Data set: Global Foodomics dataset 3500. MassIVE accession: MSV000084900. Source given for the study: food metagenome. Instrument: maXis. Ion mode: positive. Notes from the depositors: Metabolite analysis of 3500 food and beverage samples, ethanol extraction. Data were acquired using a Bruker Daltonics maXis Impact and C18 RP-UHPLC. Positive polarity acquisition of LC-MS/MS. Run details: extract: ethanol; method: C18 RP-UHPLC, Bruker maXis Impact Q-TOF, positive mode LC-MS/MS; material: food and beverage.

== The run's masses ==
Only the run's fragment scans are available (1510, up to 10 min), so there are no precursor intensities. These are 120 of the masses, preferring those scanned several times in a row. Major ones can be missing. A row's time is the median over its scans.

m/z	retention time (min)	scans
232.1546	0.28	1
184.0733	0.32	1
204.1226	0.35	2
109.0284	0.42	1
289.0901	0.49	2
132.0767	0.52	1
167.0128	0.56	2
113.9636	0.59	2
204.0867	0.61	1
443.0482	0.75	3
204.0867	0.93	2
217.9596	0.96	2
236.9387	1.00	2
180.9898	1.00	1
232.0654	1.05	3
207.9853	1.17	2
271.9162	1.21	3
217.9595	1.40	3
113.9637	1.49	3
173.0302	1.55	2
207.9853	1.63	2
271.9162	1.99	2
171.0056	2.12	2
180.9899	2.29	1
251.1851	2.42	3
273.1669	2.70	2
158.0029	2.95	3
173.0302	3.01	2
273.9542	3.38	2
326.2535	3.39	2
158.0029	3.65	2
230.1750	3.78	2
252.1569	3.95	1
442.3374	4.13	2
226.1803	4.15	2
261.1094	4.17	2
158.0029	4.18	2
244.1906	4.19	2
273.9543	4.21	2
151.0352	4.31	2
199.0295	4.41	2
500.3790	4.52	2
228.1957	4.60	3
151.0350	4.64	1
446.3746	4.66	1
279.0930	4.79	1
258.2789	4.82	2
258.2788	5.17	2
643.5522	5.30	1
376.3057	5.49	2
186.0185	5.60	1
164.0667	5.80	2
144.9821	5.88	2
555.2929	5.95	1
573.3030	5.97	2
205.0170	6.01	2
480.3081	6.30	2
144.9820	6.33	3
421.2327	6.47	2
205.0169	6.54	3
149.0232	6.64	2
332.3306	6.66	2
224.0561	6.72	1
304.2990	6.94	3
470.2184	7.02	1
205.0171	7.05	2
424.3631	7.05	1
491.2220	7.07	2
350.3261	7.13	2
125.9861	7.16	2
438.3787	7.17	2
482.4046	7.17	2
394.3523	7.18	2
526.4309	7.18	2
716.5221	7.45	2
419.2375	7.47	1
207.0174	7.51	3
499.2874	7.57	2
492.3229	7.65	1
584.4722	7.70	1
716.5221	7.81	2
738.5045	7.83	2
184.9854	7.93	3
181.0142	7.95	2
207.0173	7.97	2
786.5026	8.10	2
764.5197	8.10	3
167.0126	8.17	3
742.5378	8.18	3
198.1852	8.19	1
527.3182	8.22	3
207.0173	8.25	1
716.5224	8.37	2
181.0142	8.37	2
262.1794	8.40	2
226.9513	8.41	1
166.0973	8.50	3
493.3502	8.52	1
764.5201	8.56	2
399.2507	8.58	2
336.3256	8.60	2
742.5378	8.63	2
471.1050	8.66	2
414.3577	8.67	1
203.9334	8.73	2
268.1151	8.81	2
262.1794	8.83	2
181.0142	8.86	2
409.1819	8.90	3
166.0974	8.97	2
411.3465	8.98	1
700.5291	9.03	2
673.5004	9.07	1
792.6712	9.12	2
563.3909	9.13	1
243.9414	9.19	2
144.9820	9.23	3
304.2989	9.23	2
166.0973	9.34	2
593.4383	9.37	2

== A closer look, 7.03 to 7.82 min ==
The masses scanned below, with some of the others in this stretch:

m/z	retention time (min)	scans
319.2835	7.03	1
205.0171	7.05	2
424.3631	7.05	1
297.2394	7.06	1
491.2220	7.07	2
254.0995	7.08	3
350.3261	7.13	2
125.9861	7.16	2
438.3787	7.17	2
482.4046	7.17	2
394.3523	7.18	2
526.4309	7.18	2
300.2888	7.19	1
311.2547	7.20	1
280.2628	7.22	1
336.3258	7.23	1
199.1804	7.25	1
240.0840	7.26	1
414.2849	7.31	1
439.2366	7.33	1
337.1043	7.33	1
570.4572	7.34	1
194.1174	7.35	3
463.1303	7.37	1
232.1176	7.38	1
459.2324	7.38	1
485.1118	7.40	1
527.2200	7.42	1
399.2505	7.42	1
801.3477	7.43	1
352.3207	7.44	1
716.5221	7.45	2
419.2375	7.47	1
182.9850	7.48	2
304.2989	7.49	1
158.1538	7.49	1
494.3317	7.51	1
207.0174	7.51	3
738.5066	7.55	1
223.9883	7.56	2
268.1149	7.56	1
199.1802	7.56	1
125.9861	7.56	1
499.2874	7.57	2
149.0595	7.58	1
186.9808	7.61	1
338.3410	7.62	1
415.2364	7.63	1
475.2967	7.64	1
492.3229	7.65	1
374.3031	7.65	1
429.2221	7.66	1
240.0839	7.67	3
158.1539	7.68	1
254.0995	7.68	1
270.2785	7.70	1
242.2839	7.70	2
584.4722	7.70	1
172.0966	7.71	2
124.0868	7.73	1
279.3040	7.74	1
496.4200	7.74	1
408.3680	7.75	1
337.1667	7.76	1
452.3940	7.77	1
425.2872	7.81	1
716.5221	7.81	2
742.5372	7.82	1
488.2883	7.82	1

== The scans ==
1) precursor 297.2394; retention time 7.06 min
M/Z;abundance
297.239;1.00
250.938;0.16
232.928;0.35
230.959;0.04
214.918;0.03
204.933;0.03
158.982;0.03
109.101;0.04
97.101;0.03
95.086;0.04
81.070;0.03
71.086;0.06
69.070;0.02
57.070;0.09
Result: Reads as inorganic or metal-containing ion. Estimated probability 0.80.

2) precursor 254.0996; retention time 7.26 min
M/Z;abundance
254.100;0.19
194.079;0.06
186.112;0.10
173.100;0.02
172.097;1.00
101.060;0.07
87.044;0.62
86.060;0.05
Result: [M+Na]+ of C10H17NO5; best candidate, uncertain: 2-[acetyl(2-acetyloxyethyl)amino]ethyl acetate, CC(=O)OCCN(CCOC(C)=O)C(C)=O. Estimated probability 0.65.
Annotated peaks: 254.100 precursor; 194.079 C8H13NNaO3+ (C2H4O2 lost); 186.112 C9H16NO3+ (CHNaO2 lost); 172.097 C8H14NO3+ (C2H3NaO2 lost); 101.060 C5H9O2+; 87.044 C4H7O2+; 86.060 C4H8NO+
Chance of each structure for C10H17NO5 [M+Na]+: 2-[acetyl(2-acetyloxyethyl)amino]ethyl acetate, CC(=O)OCCN(CCOC(C)=O)C(C)=O 0.65; none of these 0.35

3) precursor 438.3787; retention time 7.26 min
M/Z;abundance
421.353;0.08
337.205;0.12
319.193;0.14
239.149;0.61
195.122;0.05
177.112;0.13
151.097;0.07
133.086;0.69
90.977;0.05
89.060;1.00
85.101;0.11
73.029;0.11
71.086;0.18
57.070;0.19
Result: C23H52NO6+; most likely C23H48O6 as [M+NH4]+. No structure assigned. Estimated probability 0.88. Class: Organooxygen compounds.
Annotated peaks: 421.353 C23H49O6+ (NH3 lost); 239.149 C10H23O6+; 195.122 C8H19O5+; 151.097 C6H15O4+; 85.101 C6H13+; 73.029 C3H5O2+; 71.086 C5H11+; 57.070 C4H9+
Chance of each structure for C23H48O6 [M+NH4]+: 2-[2-[2-[2-(2-tridecoxyethoxy)ethoxy]ethoxy]ethoxy]ethanol, CCCCCCCCCCCCCOCCOCCOCCOCCOCCO 0.13; CCCCCCCCCCCC(C)OCCOCCOCCOCCOCCO (in silico) 0.08; CCCCCCCC(CCCCC)OCCOCCOCCOCCOCCO 0.03; none of these 0.76

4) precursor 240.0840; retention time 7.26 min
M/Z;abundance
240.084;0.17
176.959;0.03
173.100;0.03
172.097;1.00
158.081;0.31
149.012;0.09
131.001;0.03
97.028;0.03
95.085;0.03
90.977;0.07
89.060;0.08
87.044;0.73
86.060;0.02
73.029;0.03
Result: Ion formula probably C9H15NNaO5+. This ion alone may not settle the call. Estimated probability 0.85.
Annotated peaks: 240.084 precursor; 172.097 C8H14NO3+ (CHNaO2 lost); 158.081 C7H12NO3+ (C2H3NaO2 lost); 89.060 C4H9O2+; 87.044 C4H7O2+

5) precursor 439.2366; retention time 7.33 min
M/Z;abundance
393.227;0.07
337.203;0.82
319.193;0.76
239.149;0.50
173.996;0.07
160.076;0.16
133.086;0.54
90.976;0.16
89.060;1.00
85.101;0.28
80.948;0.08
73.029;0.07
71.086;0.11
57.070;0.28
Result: Small ions: 89.060 C4H9O2+, 85.101 C6H13+, 73.029 C3H5O2+, 71.086 C5H11+, 57.070 C4H9+.

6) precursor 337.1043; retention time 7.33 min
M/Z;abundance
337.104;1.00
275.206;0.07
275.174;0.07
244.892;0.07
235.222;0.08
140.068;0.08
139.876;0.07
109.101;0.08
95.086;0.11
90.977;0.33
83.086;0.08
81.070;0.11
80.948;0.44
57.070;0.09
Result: Ion formula probably C18H18NaO5+. This spectrum alone may not be enough to confirm it.

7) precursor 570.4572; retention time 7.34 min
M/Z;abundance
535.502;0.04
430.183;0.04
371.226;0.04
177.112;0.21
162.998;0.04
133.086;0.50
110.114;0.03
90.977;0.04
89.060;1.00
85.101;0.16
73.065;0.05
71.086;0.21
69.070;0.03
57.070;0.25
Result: Tentatively CCCCCCCCCCCCCOCCOCCOCCOCCOCCOCCOCCOCCO or a related isomer (C29H60O9, [M+NH4]+). Estimated probability 0.55.
Annotated peaks: 371.226 C16H35O9+; 177.112 C8H17O4+; 133.086 C6H13O3+; 89.060 C4H9O2+; 85.101 C6H13+; 73.065 C4H9O+; 71.086 C5H11+; 57.070 C4H9+

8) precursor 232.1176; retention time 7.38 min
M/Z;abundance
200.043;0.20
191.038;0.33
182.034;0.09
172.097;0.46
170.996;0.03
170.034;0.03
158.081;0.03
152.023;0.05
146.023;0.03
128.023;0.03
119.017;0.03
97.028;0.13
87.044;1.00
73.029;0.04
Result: C10H18NO5+; most likely C10H17NO5 as [M+H]+. No structure assigned. Estimated probability 0.91. Class: Carboxylic acids and derivatives.
Annotated peaks: 172.097 C8H14NO3+ (C2H4O2 lost); 97.028 C5H5O2+; 87.044 C4H7O2+; 73.029 C3H5O2+
Chance of each structure for C10H17NO5 [M+H]+: 2-[acetyl(2-acetyloxyethyl)amino]ethyl acetate, CC(=O)OCCN(CCOC(C)=O)C(C)=O 0.30; none of these 0.70

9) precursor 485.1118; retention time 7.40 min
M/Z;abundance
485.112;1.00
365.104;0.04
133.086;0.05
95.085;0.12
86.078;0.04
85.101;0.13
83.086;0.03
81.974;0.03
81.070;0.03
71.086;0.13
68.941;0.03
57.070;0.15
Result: Composition C23H21F3N2NaO3S+; not identified further. This ion alone may not settle the call. Estimated probability 0.97.
Annotated peaks: 485.112 precursor; 95.085 C7H11+; 85.101 C6H13+; 83.086 C6H11+; 81.974 C3NS+; 81.070 C6H9+; 71.086 C5H11+; 57.070 C4H9+

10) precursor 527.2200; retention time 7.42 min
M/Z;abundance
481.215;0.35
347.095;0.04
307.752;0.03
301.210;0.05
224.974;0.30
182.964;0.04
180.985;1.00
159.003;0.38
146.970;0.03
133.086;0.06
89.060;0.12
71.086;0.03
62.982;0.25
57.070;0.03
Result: Precursor loses CH2O2 to 481.215. Small ions: 133.086 C6H13O3+, 89.060 C4H9O2+.

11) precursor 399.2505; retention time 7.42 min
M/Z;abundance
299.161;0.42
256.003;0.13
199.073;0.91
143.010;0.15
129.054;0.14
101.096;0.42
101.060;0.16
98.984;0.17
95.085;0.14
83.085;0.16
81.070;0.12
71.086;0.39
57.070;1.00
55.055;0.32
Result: Tri(butoxyethyl)phosphate, CCCCOCCOP(=O)(OCCOCCCC)OCCOCCCC or a close isomer (C18H39O7P, [M+H]+). Estimated probability 0.91. Class: Organic phosphoric acids and derivatives.
Annotated peaks: 299.161 C12H28O6P+; 199.073 C6H16O5P+; 143.010 C2H8O5P+; 129.054 C6H9O3+; 101.096 C6H13O+; 101.060 C5H9O2+; 98.984 H4O4P+; 95.085 C7H11+; 83.085 C6H11+; 81.070 C6H9+; 71.086 C5H11+; 57.070 C4H9+; 55.055 C4H7+
Chance of each structure for C18H39O7P [M+H]+: Tri(butoxyethyl)phosphate, CCCCOCCOP(=O)(OCCOCCCC)OCCOCCCC 0.46; none of these 0.54

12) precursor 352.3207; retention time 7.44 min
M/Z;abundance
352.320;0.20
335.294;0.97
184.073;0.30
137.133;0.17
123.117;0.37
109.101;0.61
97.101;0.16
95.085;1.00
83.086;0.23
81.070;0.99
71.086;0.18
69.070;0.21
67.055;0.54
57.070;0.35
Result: Tentatively the lipid FA 22:3 (C22H38O2, [M+NH4]+). Estimated probability 0.51.
Annotated peaks: 352.320 precursor; 335.294 C22H39O2+ (NH3 lost); 137.133 C10H17+; 123.117 C9H15+; 109.101 C8H13+; 97.101 C7H13+; 95.085 C7H11+; 83.086 C6H11+; 81.070 C6H9+; 71.086 C5H11+; 69.070 C5H9+; 67.055 C5H7+; 57.070 C4H9+

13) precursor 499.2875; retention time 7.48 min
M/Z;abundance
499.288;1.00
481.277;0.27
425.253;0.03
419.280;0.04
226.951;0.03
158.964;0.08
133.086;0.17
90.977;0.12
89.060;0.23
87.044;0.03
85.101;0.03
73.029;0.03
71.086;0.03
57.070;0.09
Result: C24H44NaO9+; most likely C24H44O9 as [M+Na]+. No structure assigned. This ion alone may not settle the call. Estimated probability 0.92.
Annotated peaks: 499.288 precursor; 481.277 C24H42NaO8+ (H2O lost); 133.086 C6H13O3+; 89.060 C4H9O2+; 87.044 C4H7O2+; 85.101 C6H13+; 73.029 C3H5O2+; 71.086 C5H11+; 57.070 C4H9+

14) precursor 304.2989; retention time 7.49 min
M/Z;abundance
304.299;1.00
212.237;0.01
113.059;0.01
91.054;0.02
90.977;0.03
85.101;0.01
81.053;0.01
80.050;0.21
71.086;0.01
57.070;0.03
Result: Tentatively Benzododecinium, CCCCCCCCCCCC[N+](C)(C)Cc1ccccc1 or a related isomer (C21H38N, [M]+). Estimated probability 0.51.
Annotated peaks: 304.299 precursor; 212.237 C14H30N+ (C7H8 lost); 91.054 C7H7+; 85.101 C6H13+; 80.050 C5H6N+; 71.086 C5H11+; 57.070 C4H9+

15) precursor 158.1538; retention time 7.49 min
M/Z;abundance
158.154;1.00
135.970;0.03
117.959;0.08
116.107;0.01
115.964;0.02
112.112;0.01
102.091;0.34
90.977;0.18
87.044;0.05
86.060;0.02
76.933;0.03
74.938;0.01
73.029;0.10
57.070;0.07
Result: Ion formula probably C9H20NO+.

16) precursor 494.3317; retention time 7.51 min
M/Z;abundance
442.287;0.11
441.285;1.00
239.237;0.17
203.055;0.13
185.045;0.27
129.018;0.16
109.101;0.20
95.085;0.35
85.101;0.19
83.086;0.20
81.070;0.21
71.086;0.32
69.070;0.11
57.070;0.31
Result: Comes out with scan 13, and together they fit one molecule, C24H44O9, as [M+Na]+ there and [M+NH4]+ here. The ion is then C24H48NO9+.
Annotated peaks: 441.285 C24H41O7+ (2 H2O + NH3 lost); 239.237 C16H31O+; 203.055 C8H11O6+; 185.045 C8H9O5+; 129.018 C5H5O4+; 109.101 C8H13+; 95.085 C7H11+; 85.101 C6H13+; 83.086 C6H11+; 81.070 C6H9+; 71.086 C5H11+; 69.070 C5H9+; 57.070 C4H9+

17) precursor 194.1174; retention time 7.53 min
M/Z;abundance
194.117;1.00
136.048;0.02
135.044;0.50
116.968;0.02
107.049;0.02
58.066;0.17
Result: [M]+ of C11H16NO2; best candidate, uncertain: (4-carboxyphenyl)methyl-trimethylazanium, C[N+](C)(C)Cc1ccc(C(=O)O)cc1. Estimated probability 0.58.
Annotated peaks: 194.117 precursor; 135.044 C8H7O2+ (C3H9N lost); 107.049 C7H7O+ (C4H9NO lost); 58.066 C3H8N+
Chance of each structure for C11H16NO2 [M]+: (4-carboxyphenyl)methyl-trimethylazanium, C[N+](C)(C)Cc1ccc(C(=O)O)cc1 0.58; (3-carboxyphenyl)methyl-trimethylazanium, C[N+](C)(C)Cc1cccc(C(=O)O)c1 0.06; none of these 0.36

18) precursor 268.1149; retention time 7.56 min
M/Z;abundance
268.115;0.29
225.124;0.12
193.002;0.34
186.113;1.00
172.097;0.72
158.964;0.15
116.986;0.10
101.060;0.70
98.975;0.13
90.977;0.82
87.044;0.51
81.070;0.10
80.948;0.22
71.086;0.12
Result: Small ions: 101.060 C5H9O2+, 87.044 C4H7O2+, 81.070 C6H9+, 71.086 C5H11+.

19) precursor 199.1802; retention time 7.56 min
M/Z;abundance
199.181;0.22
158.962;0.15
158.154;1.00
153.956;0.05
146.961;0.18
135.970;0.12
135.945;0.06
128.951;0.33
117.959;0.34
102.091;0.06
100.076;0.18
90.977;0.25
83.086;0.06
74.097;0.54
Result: Ion formula probably C11H23N2O+. Estimated probability 0.64.
Annotated peaks: 199.181 precursor; 158.154 C9H20NO+ (C2H3N lost); 102.091 C5H12NO+ (C6H11N lost); 100.076 C5H10NO+ (C6H13N lost); 83.086 C6H11+; 74.097 C4H12N+

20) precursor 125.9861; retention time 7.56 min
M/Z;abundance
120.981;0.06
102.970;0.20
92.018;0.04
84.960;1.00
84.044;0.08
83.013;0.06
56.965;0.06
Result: Reads as calcium adduct ion (CaC3H4NO2+). Estimated probability 0.65.

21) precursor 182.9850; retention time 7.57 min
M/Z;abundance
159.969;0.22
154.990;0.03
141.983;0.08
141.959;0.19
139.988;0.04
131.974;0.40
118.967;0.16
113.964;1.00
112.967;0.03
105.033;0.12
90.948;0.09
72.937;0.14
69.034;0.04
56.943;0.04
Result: Reads as inorganic or metal-containing ion. Estimated probability 0.80.

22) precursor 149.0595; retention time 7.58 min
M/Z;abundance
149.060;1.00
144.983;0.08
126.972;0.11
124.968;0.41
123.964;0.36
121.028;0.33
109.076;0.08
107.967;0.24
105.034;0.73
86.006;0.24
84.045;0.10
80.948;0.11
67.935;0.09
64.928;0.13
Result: C9H9O2+; most likely C9H8O2 as [M+H]+. No structure assigned.

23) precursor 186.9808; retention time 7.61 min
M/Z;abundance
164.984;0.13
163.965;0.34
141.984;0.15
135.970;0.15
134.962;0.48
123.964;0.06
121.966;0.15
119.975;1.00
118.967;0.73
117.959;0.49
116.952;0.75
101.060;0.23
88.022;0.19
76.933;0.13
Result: Reads as inorganic or metal-containing ion. Estimated probability 0.80.

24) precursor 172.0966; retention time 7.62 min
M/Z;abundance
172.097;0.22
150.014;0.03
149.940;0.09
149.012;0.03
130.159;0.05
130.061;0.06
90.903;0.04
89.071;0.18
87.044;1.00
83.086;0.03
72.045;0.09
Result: Composition C8H14NO3+; not identified further. Estimated probability 0.91.
Annotated peaks: 172.097 precursor; 87.044 C4H7O2+ (C4H7NO lost); 72.045 C3H6NO+

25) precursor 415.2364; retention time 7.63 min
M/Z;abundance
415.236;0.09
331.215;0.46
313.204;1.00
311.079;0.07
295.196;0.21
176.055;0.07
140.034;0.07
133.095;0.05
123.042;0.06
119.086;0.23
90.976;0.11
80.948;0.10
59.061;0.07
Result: Small ions: 140.034 C6H6NO3+, 119.086 C9H11+, 59.061 C2H7N2+.

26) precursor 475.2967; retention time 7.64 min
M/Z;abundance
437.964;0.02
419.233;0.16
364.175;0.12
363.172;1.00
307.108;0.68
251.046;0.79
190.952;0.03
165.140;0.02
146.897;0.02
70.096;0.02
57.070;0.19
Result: [M+H]+ of C28H43O4P; best candidate, uncertain: bis(2,4-ditert-butylphenyl) hydrogen phosphate, CC(C)(C)c1ccc(OP(=O)(O)Oc2ccc(C(C)(C)C)cc2C(C)(C)C)c(C(C)(C)C)c1. Estimated probability 0.58. Class: Organic phosphoric acids and derivatives.
Annotated peaks: 419.233 C24H36O4P+ (C4H8 lost); 363.172 C20H28O4P+; 307.108 C16H20O4P+; 251.046 C12H12O4P+; 57.070 C4H9+
Chance of each structure for C28H43O4P [M+H]+: bis(2,4-ditert-butylphenyl) hydrogen phosphate, CC(C)(C)c1ccc(OP(=O)(O)Oc2ccc(C(C)(C)C)cc2C(C)(C)C)c(C(C)(C)C)c1 0.58; none of these 0.42

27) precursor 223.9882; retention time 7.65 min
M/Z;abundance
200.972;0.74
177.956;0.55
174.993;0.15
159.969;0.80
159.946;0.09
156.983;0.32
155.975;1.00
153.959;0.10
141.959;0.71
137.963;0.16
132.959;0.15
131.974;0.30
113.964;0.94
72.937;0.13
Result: Reads as inorganic or metal-containing ion. Estimated probability 0.80.

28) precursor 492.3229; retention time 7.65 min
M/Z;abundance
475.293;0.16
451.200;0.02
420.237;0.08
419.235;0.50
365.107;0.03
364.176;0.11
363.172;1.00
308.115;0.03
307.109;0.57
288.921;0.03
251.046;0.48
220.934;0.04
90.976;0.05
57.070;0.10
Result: Elutes with scan 26, and the two masses fit one molecule, C28H43O4P, as [M+H]+ there and [M+NH4]+ here. [M+NH4]+ of C28H43O4P; best candidate, uncertain: bis(2,4-ditert-butylphenyl) hydrogen phosphate, CC(C)(C)c1ccc(OP(=O)(O)Oc2ccc(C(C)(C)C)cc2C(C)(C)C)c(C(C)(C)C)c1. Estimated probability 0.64.
Annotated peaks: 419.235 C24H36O4P+ (C4H11N lost); 363.172 C20H28O4P+; 307.109 C16H20O4P+; 251.046 C12H12O4P+; 57.070 C4H9+
Chance of each structure for C28H43O4P [M+NH4]+: bis(2,4-ditert-butylphenyl) hydrogen phosphate, CC(C)(C)c1ccc(OP(=O)(O)Oc2ccc(C(C)(C)C)cc2C(C)(C)C)c(C(C)(C)C)c1 0.64; bis(2,6-ditert-butylphenyl) hydrogen phosphate, CC(C)(C)c1cccc(C(C)(C)C)c1OP(=O)(O)Oc1c(C(C)(C)C)cccc1C(C)(C)C 0.04; bis(3,5-ditert-butylphenyl) hydrogen phosphate, CC(C)(C)c1cc(OP(=O)(O)Oc2cc(C(C)(C)C)cc(C(C)(C)C)c2)cc(C(C)(C)C)c1 0.03; none of these 0.29

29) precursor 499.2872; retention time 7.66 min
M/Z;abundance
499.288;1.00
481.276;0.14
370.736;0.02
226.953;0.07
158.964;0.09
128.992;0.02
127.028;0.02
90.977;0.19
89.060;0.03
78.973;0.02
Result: Composition C24H44NaO9+; not identified further. This ion alone may not settle the call.

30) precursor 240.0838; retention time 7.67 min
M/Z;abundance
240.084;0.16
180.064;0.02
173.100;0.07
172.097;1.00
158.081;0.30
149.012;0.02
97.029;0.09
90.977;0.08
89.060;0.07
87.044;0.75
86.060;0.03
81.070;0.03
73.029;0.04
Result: Ion formula probably C9H15NNaO5+. This ion alone may not settle the call. Estimated probability 0.88.
Annotated peaks: 240.084 precursor; 172.097 C8H14NO3+ (CHNaO2 lost); 158.081 C7H12NO3+ (C2H3NaO2 lost); 97.029 C5H5O2+; 89.060 C4H9O2+; 87.044 C4H7O2+

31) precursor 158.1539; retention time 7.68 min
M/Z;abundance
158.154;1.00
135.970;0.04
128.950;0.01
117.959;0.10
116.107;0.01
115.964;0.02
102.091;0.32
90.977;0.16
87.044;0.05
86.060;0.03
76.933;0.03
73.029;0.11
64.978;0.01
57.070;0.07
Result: Ion formula probably C9H20NO+.

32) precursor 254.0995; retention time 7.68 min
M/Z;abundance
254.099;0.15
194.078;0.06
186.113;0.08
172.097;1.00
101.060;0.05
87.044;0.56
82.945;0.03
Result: [M+Na]+ of C10H17NO5; best candidate, uncertain: 2-[acetyl(2-acetyloxyethyl)amino]ethyl acetate, CC(=O)OCCN(CCOC(C)=O)C(C)=O. Estimated probability 0.65.
Annotated peaks: 254.099 precursor; 194.078 C8H13NNaO3+ (C2H4O2 lost); 186.113 C9H16NO3+ (CHNaO2 lost); 172.097 C8H14NO3+ (C2H3NaO2 lost); 101.060 C5H9O2+; 87.044 C4H7O2+
Chance of each structure for C10H17NO5 [M+Na]+: 2-[acetyl(2-acetyloxyethyl)amino]ethyl acetate, CC(=O)OCCN(CCOC(C)=O)C(C)=O 0.65; none of these 0.35

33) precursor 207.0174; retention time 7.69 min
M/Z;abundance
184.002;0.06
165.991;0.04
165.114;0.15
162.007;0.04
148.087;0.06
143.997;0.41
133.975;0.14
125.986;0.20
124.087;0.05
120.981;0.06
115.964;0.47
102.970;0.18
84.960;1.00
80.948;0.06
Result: Reads as inorganic or metal-containing ion. Estimated probability 0.80.

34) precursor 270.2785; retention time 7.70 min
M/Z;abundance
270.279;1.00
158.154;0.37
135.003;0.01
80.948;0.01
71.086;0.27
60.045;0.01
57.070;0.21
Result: C17H36NO+; most likely C17H35NO as [M+H]+. No structure assigned. Estimated probability 0.97.
Annotated peaks: 270.279 precursor; 158.154 C9H20NO+; 71.086 C5H11+; 57.070 C4H9+
Chance of each structure for C17H35NO [M+H]+: N,N-bis(2-ethylhexyl)formamide, CCCCC(CC)CN(C=O)CC(CC)CCCC 0.28; N,N-dioctylformamide, CCCCCCCCN(C=O)CCCCCCCC 0.06; N-octylnonanamide, CCCCCCCCNC(=O)CCCCCCCC 0.04; none of these 0.62

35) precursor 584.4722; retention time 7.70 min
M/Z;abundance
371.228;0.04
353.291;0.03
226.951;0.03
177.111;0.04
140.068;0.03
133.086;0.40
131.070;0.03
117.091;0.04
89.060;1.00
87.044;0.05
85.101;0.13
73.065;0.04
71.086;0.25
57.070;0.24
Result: Tentatively CCCCCCCCCCCCCCOCCOCCOCCOCCOCCOCCOCCOCCO or a related isomer (C30H62O9, [M+NH4]+). Estimated probability 0.60.
Annotated peaks: 177.111 C8H17O4+; 133.086 C6H13O3+; 89.060 C4H9O2+; 87.044 C4H7O2+; 85.101 C6H13+; 71.086 C5H11+; 57.070 C4H9+

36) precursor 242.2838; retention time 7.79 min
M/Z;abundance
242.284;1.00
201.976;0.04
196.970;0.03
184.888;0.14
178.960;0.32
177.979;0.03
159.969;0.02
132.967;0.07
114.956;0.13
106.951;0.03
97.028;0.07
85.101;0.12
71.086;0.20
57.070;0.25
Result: Composition C16H36N+; not identified further.

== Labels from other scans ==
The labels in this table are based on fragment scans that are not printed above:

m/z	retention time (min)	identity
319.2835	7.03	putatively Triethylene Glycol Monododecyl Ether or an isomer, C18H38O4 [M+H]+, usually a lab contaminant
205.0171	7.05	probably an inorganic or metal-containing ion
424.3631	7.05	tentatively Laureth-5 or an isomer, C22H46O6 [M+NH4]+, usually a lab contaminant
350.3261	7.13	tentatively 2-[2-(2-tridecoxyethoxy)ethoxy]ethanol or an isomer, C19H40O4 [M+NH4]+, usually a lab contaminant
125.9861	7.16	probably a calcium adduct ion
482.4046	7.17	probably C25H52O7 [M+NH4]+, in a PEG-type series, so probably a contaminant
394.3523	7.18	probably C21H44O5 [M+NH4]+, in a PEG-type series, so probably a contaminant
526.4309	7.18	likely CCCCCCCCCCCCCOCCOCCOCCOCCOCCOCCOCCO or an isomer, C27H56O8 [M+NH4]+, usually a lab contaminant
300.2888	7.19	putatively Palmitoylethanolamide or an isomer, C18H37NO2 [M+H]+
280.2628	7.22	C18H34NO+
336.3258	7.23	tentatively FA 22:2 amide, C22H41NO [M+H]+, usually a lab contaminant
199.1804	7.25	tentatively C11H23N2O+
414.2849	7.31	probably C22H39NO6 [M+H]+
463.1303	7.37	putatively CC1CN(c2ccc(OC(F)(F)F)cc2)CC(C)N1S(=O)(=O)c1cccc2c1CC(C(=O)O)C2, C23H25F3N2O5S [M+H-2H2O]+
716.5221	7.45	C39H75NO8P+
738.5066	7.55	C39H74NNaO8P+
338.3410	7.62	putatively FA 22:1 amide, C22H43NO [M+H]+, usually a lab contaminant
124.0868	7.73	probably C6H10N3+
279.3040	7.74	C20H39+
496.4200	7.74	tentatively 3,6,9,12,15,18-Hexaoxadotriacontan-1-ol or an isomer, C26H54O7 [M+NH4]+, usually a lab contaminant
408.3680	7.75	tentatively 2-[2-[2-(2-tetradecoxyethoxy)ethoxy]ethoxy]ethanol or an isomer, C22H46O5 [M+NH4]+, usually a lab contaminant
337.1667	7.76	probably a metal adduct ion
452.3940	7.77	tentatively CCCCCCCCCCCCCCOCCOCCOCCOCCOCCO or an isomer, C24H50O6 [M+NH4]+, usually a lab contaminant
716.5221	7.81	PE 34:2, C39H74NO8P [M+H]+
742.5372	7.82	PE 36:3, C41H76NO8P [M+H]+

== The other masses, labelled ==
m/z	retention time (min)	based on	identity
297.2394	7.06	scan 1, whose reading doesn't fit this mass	unassigned
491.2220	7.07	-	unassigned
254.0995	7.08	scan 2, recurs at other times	tentatively 2-[acetyl(2-acetyloxyethyl)amino]ethyl acetate, C10H17NO5 [M+Na]+, usually a lab contaminant (perhaps background, or a peak's tail)
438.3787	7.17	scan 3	probably C23H48O6 [M+NH4]+, in a PEG-type series, so probably a contaminant
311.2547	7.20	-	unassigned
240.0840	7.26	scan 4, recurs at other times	tentatively C9H15NNaO5+ (perhaps background, or a peak's tail)
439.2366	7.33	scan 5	unassigned
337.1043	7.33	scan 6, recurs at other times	tentatively C18H18NaO5+ (perhaps background, or a peak's tail)
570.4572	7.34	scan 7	tentatively CCCCCCCCCCCCCOCCOCCOCCOCCOCCOCCOCCOCCO or an isomer, C29H60O9 [M+NH4]+, usually a lab contaminant
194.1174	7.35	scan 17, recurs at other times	tentatively (4-carboxyphenyl)methyl-trimethylazanium, C11H16NO2 [M]+, usually a lab contaminant (perhaps background, or a peak's tail)
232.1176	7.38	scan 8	probably C10H17NO5 [M+H]+
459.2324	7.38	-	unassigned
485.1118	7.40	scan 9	probably C23H21F3N2NaO3S+
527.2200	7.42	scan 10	unassigned
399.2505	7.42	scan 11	Tri(butoxyethyl)phosphate or an isomer, C18H39O7P [M+H]+, usually a lab contaminant
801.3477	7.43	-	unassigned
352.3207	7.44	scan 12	tentatively FA 22:3, C22H38O2 [M+NH4]+
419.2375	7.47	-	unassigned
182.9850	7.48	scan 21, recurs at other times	probably an inorganic or metal-containing ion (perhaps background, or a peak's tail)
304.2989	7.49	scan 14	tentatively Benzododecinium or an isomer, C21H38N [M]+, usually a lab contaminant
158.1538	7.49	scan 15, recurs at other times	tentatively C9H20NO+ (perhaps background, or a peak's tail)
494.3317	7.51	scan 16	probably C24H44O9 [M+NH4]+
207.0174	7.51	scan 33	probably an inorganic or metal-containing ion
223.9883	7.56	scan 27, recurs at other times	probably an inorganic or metal-containing ion (perhaps background, or a peak's tail)
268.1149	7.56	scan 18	unassigned
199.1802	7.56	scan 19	tentatively C11H23N2O+
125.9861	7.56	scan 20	probably a calcium adduct ion
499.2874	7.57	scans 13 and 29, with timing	probably [M+Na]+ of the molecule that gives 494.3317 (C24H44O9)
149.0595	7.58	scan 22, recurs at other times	probably C9H8O2 [M+H]+ (perhaps background, or a peak's tail)
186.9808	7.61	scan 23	probably an inorganic or metal-containing ion
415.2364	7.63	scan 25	unassigned
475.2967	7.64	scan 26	tentatively bis(2,4-ditert-butylphenyl) hydrogen phosphate, C28H43O4P [M+H]+, usually a lab contaminant
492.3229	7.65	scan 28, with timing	probably [M+NH4]+ of the molecule that gives 475.2967 (C28H43O4P), usually a lab contaminant
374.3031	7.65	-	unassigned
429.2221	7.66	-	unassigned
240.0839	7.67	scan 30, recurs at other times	tentatively C9H15NNaO5+ (perhaps background, or a peak's tail)
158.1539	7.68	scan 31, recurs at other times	tentatively C9H20NO+ (perhaps background, or a peak's tail)
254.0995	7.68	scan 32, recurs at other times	tentatively 2-[acetyl(2-acetyloxyethyl)amino]ethyl acetate, C10H17NO5 [M+Na]+, usually a lab contaminant (perhaps background, or a peak's tail)
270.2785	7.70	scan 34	probably C17H35NO [M+H]+
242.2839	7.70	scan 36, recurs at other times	probably C16H36N+ (perhaps background, or a peak's tail)
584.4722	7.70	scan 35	tentatively CCCCCCCCCCCCCCOCCOCCOCCOCCOCCOCCOCCOCCO or an isomer, C30H62O9 [M+NH4]+, usually a lab contaminant
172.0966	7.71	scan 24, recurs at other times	C8H14NO3+ (perhaps background, or a peak's tail)
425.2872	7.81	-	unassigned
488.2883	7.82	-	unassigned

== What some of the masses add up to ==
- At 7.51 min, 2 masses probably come from one molecule, C24H44O9: 494.3317 [M+NH4]+ and 499.2874 [M+Na]+.
- At 7.64 min, 2 masses probably come from one molecule, tentatively bis(2,4-ditert-butylphenyl) hydrogen phosphate (C28H43O4P), usually a lab contaminant: 475.2967 [M+H]+ and 492.3229 [M+NH4]+.